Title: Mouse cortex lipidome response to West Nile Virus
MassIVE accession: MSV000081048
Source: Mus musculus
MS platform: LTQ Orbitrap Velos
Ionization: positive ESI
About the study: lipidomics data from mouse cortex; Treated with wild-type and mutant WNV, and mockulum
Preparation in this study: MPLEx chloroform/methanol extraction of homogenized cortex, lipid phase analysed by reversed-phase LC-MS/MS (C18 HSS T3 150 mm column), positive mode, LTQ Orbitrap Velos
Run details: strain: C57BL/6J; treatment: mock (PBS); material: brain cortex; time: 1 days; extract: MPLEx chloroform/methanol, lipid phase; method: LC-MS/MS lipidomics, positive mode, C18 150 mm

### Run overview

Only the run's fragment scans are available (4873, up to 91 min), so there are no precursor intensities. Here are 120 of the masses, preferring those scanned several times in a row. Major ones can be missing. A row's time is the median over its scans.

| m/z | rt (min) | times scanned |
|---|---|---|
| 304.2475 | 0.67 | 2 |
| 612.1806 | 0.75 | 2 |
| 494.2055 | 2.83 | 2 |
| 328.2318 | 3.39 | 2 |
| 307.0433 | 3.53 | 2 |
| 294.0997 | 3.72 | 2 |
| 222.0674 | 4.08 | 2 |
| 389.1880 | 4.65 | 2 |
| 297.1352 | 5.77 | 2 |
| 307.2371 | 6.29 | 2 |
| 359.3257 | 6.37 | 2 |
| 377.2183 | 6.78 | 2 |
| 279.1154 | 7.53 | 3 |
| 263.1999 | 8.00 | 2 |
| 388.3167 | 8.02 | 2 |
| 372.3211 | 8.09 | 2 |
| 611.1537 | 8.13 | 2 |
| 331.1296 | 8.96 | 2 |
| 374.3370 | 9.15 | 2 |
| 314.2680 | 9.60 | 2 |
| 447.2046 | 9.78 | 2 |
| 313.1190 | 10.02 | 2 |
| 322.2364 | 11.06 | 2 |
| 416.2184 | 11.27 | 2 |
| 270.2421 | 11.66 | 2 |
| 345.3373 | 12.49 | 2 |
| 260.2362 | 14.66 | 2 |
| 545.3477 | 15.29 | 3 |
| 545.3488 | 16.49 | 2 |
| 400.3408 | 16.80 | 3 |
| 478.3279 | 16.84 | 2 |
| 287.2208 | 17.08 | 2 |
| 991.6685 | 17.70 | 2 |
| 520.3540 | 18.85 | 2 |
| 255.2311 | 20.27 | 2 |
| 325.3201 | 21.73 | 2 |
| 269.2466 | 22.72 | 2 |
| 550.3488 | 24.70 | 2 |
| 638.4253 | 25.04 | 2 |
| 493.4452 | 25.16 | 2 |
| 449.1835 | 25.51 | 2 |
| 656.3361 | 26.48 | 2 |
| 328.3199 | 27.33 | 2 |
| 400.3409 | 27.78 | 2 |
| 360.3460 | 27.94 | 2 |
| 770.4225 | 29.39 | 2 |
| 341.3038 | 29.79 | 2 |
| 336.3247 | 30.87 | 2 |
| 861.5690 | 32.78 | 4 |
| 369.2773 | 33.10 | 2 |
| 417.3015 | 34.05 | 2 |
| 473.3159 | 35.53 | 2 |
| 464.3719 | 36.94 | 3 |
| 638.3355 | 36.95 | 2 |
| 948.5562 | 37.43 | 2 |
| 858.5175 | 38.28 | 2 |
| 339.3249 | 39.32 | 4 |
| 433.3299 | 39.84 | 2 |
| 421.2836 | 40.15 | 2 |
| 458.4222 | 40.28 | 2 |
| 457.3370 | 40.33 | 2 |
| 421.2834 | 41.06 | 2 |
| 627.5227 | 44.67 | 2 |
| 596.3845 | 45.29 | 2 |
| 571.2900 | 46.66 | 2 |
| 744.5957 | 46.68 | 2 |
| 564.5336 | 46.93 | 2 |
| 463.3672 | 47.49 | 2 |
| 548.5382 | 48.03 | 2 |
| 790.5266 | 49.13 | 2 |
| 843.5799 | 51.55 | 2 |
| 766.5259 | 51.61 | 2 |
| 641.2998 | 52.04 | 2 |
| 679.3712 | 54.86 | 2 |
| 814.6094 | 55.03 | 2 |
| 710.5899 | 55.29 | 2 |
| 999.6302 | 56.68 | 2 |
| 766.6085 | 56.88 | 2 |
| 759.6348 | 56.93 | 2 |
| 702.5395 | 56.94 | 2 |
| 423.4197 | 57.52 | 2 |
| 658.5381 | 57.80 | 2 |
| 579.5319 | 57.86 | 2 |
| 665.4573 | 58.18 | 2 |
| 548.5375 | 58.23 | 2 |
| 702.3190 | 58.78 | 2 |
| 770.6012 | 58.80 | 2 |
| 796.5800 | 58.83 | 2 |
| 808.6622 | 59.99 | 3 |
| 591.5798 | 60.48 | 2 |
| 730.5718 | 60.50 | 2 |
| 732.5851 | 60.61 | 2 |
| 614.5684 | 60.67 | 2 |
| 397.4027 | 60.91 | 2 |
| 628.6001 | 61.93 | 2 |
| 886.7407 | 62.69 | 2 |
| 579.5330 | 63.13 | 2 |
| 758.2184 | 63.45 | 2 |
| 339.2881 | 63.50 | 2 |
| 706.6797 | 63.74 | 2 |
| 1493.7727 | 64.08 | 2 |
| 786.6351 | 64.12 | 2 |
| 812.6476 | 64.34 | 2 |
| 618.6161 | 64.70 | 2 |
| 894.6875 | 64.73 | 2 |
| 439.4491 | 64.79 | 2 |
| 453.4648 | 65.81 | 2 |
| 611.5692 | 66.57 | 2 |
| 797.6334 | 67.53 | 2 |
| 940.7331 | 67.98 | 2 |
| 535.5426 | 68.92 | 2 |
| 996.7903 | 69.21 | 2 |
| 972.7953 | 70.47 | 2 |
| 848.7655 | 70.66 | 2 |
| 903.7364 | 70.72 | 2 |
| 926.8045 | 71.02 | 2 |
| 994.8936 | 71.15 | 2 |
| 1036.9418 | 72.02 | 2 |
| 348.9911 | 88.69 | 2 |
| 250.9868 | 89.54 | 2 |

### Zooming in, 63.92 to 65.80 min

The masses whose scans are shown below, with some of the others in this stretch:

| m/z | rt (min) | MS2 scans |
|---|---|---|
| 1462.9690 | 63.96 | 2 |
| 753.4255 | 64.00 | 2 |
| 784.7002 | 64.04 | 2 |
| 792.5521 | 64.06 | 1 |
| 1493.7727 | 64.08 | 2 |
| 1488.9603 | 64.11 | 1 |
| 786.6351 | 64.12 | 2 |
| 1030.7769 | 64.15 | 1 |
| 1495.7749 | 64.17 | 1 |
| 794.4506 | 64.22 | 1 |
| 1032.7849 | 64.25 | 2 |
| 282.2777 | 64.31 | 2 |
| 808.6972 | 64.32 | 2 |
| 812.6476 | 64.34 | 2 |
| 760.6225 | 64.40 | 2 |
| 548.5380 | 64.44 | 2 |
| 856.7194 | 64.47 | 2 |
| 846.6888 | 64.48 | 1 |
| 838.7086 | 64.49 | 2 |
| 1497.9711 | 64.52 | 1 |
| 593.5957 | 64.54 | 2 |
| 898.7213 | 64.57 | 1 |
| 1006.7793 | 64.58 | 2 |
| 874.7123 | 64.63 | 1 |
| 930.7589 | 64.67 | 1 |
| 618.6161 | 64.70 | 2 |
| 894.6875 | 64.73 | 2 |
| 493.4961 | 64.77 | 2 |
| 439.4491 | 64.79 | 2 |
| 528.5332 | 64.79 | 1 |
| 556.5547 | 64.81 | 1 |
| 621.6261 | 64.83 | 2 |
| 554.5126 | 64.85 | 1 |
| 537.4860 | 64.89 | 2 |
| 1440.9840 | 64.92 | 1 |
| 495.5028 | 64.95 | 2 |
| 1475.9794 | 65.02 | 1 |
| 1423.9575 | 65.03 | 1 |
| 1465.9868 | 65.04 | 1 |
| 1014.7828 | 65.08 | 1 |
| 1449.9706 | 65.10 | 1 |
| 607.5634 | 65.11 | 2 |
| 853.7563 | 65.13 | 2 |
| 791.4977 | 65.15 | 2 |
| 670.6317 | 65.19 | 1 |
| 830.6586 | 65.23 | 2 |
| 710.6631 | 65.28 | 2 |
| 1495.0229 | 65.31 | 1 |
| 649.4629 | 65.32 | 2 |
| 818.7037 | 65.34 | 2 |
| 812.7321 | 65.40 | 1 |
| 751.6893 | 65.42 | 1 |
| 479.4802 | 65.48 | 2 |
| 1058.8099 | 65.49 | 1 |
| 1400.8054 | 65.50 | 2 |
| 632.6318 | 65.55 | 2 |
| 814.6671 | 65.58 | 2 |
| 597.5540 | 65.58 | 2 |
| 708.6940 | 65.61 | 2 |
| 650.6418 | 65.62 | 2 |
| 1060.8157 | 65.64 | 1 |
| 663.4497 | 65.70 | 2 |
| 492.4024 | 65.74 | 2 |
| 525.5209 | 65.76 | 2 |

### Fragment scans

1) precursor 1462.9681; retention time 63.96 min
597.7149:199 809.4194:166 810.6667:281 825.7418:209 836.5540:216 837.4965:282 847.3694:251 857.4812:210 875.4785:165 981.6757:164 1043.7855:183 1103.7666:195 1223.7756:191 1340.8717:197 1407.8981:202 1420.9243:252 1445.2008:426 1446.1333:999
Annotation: Best ion formula, uncertain: C81H142NO17P2+. Some main peaks are unassigned, so the spectrum may be mixed.

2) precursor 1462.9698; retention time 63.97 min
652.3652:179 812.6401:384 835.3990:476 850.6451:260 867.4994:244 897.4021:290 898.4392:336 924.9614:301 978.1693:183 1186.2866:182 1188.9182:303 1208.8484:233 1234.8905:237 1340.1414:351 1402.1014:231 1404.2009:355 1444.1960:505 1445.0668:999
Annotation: Best ion formula, uncertain: C81H142NO17P2+. Some main peaks are unassigned, so the spectrum may be mixed.

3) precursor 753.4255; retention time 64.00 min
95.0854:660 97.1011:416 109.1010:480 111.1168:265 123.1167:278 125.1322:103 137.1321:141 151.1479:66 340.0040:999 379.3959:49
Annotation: Small ions: 151.1479 C11H19+, 137.1321 C10H17+, 125.1322 C9H17+, 123.1167 C9H15+, 111.1168 C8H15+, 109.1010 C8H13+, 97.1011 C7H13+, 95.0854 C7H11+.

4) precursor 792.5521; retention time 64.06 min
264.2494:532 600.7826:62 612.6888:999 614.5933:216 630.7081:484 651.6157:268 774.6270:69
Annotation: Ion formula C45H79NO8P+; adduct and structure open. This scan alone may not settle the call. Some main peaks are unassigned, so the spectrum may be mixed.

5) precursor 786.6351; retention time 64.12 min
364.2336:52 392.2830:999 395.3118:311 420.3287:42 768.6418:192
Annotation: Ion formula C45H89NO7P+; adduct and structure open. Likely class: Glycerophospholipids. This scan alone may not settle the call.

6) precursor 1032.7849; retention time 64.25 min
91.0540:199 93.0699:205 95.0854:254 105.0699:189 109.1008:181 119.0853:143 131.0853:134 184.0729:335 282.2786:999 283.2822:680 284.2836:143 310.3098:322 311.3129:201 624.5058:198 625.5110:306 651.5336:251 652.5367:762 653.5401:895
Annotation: Best ion formula, uncertain: C61H109NO9P+. The selected precursor is its M+2 isotope peak.

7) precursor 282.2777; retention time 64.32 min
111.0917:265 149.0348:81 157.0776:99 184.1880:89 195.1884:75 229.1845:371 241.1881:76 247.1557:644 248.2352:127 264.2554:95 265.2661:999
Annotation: Best ion formula, uncertain: C18H36NO+. Some main peaks are unassigned, so the spectrum may be mixed.

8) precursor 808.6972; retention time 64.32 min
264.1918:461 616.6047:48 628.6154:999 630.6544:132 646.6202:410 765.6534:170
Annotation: Likely formula C49H95NO8 ([M+H-H2O]+, ion C49H94NO7+). This scan alone may not settle the call.
Peak assignments:
630.6544 C43H84NO+ (C6H10O6 lost)
628.6154 C43H80O2+•
616.6047 C41H78NO2+ (C8H16O5 lost)

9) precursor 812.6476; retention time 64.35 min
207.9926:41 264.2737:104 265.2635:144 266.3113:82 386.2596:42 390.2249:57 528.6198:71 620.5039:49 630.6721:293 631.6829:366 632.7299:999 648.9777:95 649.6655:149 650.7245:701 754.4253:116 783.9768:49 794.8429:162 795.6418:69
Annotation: Ion formula C47H91NO7P+; adduct and structure open. This scan alone may not settle the call. Some main peaks are unassigned, so the spectrum may be mixed.

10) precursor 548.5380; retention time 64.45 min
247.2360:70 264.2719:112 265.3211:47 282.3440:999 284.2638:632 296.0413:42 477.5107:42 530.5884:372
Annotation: Ion formula C36H70NO2+; adduct and structure open. This scan alone may not settle the call. Some main peaks are unassigned, so the spectrum may be mixed.

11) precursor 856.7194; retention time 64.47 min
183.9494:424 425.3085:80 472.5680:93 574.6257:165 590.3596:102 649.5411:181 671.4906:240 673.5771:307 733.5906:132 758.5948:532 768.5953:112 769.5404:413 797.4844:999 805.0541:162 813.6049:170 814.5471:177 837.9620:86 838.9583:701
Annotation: Best ion formula, uncertain: C50H98NO9+. This ion alone may not settle the call.

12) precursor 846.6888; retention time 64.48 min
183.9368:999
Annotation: Best ion formula, uncertain: C48H97NO8P+. This scan alone may not settle the call. Some main peaks are unassigned, so the spectrum may be mixed.

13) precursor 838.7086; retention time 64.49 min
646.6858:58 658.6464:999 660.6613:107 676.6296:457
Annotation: Likely formula C50H95NO8 ([M+H]+, ion C50H96NO8+).
Peak assignments:
658.6464 C44H84NO2+ (C6H12O6 lost)
646.6858 C44H88NO+ (C6H8O7 lost)

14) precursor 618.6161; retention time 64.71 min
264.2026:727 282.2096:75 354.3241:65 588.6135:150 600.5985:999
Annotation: Ion formula C41H80NO2+; adduct and structure open. This scan alone may not settle the call.

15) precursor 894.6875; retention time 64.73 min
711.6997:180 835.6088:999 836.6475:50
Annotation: Best ion formula, uncertain: C50H98NNaO8P+. This ion alone may not settle the call.

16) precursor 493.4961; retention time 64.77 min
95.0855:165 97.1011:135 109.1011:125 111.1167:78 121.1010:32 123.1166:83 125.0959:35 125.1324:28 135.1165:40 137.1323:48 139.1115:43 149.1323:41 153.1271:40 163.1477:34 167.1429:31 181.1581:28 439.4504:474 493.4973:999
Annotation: Best ion formula, uncertain: C33H65O2+. This ion alone may not settle the call.
Peak assignments:
493.4973 C33H65O2+ (precursor)
439.4504 C29H59O2+ (C4H6 lost)
181.1581 C12H21O+
167.1429 C11H19O+
163.1477 C12H19+
153.1271 C10H17O+
149.1323 C11H17+
139.1115 C9H15O+
137.1323 C10H17+
135.1165 C10H15+
125.1324 C9H17+
125.0959 C8H13O+
123.1166 C9H15+
121.1010 C9H13+
111.1167 C8H15+
109.1011 C8H13+
97.1011 C7H13+
95.0855 C7H11+

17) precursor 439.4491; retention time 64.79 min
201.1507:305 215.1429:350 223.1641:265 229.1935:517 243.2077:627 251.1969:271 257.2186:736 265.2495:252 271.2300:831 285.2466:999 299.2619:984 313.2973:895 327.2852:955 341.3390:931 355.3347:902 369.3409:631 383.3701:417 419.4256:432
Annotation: Ion formula C29H59O2+; adduct and structure open. This scan alone may not settle the call. Some main peaks are unassigned, so the spectrum may be mixed.

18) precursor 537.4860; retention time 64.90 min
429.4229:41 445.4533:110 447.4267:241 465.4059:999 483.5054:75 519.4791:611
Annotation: Best ion formula, uncertain: C34H65O4+. Some main peaks are unassigned, so the spectrum may be mixed.

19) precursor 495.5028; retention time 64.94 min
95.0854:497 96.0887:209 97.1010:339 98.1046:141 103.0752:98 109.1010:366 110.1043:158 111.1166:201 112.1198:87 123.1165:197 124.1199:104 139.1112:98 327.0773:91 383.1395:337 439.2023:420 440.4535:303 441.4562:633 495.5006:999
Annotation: Small ions: 123.1165 C9H15+, 111.1166 C8H15+, 109.1010 C8H13+, 103.0752 C5H11O2+, 97.1010 C7H13+, 95.0854 C7H11+.

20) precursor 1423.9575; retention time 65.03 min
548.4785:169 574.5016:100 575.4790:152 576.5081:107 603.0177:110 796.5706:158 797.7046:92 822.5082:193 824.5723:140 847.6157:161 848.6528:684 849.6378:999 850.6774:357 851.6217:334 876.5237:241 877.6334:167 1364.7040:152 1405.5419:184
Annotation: Best ion formula, uncertain: C79H141O17P2+. This ion alone may not settle the call. Some main peaks are unassigned, so the spectrum may be mixed.

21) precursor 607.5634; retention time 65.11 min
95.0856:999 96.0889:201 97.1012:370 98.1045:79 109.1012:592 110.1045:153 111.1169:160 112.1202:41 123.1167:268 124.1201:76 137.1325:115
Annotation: Ion formula C39H75O4+; adduct and structure open. Likely class: Glycerolipids.
Peak assignments:
137.1325 C10H17+
123.1167 C9H15+
111.1169 C8H15+
109.1012 C8H13+
97.1012 C7H13+
95.0856 C7H11+

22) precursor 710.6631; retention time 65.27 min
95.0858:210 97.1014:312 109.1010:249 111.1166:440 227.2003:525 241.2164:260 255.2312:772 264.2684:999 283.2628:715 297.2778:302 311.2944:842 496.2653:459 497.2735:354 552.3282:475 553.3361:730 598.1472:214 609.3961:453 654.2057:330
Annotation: Best ion formula, uncertain: C44H88NO5+.
Peak assignments:
311.2944 C20H39O2+
297.2778 C19H37O2+
283.2628 C18H35O2+
264.2684 C18H34N+
255.2312 C16H31O2+
241.2164 C15H29O2+
227.2003 C14H27O2+
111.1166 C8H15+
109.1010 C8H13+
97.1014 C7H13+
95.0858 C7H11+

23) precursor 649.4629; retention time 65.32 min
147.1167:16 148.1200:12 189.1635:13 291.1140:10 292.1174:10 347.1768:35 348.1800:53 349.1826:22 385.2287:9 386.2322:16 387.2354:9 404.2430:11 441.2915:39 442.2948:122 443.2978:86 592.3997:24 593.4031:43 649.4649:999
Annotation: Losses from the precursor: C4H8 to 593.4031. Small ions: 147.1167 C11H15+.

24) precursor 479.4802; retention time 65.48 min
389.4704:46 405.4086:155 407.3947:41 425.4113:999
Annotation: Ion formula C32H63O2+; adduct and structure open. This scan alone may not settle the call. Some main peaks are unassigned, so the spectrum may be mixed.

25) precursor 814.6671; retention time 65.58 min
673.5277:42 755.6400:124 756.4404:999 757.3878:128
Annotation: Best ion formula, uncertain: C54H88NO4+. This scan alone may not settle the call. Some main peaks are unassigned, so the spectrum may be mixed.

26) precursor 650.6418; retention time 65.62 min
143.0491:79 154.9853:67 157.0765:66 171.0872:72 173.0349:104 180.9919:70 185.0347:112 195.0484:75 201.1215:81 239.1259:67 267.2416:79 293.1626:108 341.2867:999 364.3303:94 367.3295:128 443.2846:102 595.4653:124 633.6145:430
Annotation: Best ion formula, uncertain: C42H84NO3+. This scan alone may not settle the call.

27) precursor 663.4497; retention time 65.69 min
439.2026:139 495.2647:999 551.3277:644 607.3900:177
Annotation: [M+H]+ of C42H63O4P, probably Tris(2,4-di-tert-butylphenyl)phosphate, CC(C)(C)c1ccc(OP(=O)(Oc2ccc(C(C)(C)C)cc2C(C)(C)C)Oc2ccc(C(C)(C)C)cc2C(C)(C)C)c(C(C)(C)C)c1. Likely class: Organic phosphoric acids and derivatives.
Peak assignments:
607.3900 C38H56O4P+ (C4H8 lost)
551.3277 C34H48O4P+ (C8H16 lost)
495.2647 C30H40O4P+ (C12H24 lost)
439.2026 C26H32O4P+
Candidates for C42H63O4P [M+H]+, with the chance of each:
Tris(2,4-di-tert-butylphenyl)phosphate, CC(C)(C)c1ccc(OP(=O)(Oc2ccc(C(C)(C)C)cc2C(C)(C)C)Oc2ccc(C(C)(C)C)cc2C(C)(C)C)c(C(C)(C)C)c1 0.80
tris(3,5-ditert-butylphenyl) phosphate, CC(C)(C)c1cc(OP(=O)(Oc2cc(C(C)(C)C)cc(C(C)(C)C)c2)Oc2cc(C(C)(C)C)cc(C(C)(C)C)c2)cc(C(C)(C)C)c1 0.04
other 0.16

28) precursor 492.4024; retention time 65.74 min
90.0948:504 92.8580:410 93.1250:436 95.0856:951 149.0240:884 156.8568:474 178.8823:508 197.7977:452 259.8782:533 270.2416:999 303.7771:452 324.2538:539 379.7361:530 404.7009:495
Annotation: Best ion formula, uncertain: C30H54NO4+.

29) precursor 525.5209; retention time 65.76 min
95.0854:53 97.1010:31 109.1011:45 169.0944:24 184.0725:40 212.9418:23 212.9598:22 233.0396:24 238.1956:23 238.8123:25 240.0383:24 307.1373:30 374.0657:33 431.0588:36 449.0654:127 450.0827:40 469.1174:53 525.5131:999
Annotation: Small ions: 109.1011 C8H13+, 97.1010 C7H13+, 95.0854 C7H11+.

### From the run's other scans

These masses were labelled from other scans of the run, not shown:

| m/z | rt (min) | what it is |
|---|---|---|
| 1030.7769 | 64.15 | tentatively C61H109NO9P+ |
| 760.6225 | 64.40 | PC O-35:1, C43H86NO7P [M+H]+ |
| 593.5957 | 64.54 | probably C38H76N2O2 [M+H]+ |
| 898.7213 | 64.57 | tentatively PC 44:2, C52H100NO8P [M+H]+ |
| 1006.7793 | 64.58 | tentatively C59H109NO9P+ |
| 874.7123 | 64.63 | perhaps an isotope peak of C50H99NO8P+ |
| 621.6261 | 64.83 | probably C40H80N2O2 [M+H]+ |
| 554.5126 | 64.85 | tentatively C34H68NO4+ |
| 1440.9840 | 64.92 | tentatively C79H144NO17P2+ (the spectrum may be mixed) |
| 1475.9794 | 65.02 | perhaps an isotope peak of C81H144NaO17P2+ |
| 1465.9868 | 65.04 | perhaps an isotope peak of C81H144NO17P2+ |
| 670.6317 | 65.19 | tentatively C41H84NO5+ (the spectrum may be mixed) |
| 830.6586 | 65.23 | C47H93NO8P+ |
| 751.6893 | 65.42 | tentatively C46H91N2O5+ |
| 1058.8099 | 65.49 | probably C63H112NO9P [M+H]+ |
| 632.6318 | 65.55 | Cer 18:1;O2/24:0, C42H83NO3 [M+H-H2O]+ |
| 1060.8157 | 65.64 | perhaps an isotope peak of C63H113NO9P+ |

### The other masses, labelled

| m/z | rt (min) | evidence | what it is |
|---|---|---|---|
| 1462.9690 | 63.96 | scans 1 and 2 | tentatively C81H142NO17P2+ (the spectrum may be mixed) |
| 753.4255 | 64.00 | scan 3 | unknown |
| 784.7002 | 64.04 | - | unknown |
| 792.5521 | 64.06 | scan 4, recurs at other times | probably C45H79NO8P+ (the spectrum may be mixed) (perhaps background, or a peak's tail) |
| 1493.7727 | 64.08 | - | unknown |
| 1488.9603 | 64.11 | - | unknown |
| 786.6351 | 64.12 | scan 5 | probably C45H89NO7P+ |
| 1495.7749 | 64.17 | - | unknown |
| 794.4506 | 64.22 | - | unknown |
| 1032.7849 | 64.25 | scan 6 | perhaps an isotope peak of C61H109NO9P+ |
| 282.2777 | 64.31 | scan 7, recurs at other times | tentatively C18H36NO+ (the spectrum may be mixed) (perhaps background, or a peak's tail) |
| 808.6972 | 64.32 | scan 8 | probably C49H95NO8 [M+H-H2O]+ |
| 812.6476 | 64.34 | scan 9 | probably C47H91NO7P+ (the spectrum may be mixed) |
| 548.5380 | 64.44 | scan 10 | probably C36H70NO2+ (the spectrum may be mixed) |
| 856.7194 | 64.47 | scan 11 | tentatively C50H98NO9+ |
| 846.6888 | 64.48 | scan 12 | tentatively C48H97NO8P+ (the spectrum may be mixed) |
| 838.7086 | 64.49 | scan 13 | probably C50H95NO8 [M+H]+ |
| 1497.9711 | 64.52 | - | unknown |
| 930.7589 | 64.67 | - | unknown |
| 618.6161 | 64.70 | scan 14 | probably C41H80NO2+ |
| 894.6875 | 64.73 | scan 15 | tentatively C50H98NNaO8P+ |
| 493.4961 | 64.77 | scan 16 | tentatively C33H65O2+ |
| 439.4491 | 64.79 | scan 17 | probably C29H59O2+ (the spectrum may be mixed) |
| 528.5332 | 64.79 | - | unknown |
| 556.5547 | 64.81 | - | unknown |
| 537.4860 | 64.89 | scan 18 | tentatively C34H65O4+ (the spectrum may be mixed) |
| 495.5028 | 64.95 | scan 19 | unknown |
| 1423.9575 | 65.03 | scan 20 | tentatively C79H141O17P2+ (the spectrum may be mixed) |
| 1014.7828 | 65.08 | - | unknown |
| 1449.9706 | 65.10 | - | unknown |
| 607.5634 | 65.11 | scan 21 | C39H75O4+ |
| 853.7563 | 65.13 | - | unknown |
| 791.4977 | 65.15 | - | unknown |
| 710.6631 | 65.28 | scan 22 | tentatively C44H88NO5+ |
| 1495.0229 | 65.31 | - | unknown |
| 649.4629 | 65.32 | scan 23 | unknown |
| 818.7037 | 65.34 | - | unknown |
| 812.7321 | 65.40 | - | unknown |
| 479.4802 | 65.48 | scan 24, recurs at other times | probably C32H63O2+ (the spectrum may be mixed) (perhaps background, or a peak's tail) |
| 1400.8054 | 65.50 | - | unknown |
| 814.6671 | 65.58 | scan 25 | tentatively C54H88NO4+ (the spectrum may be mixed) |
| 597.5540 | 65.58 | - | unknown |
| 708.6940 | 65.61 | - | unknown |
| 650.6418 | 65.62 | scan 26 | tentatively C42H84NO3+ |
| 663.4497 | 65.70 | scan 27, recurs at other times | likely Tris(2,4-di-tert-butylphenyl)phosphate, C42H63O4P [M+H]+, usually a lab contaminant (perhaps background, or a peak's tail) |
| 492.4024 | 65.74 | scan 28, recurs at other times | tentatively C30H54NO4+ (perhaps background, or a peak's tail) |
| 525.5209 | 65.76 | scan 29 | unknown |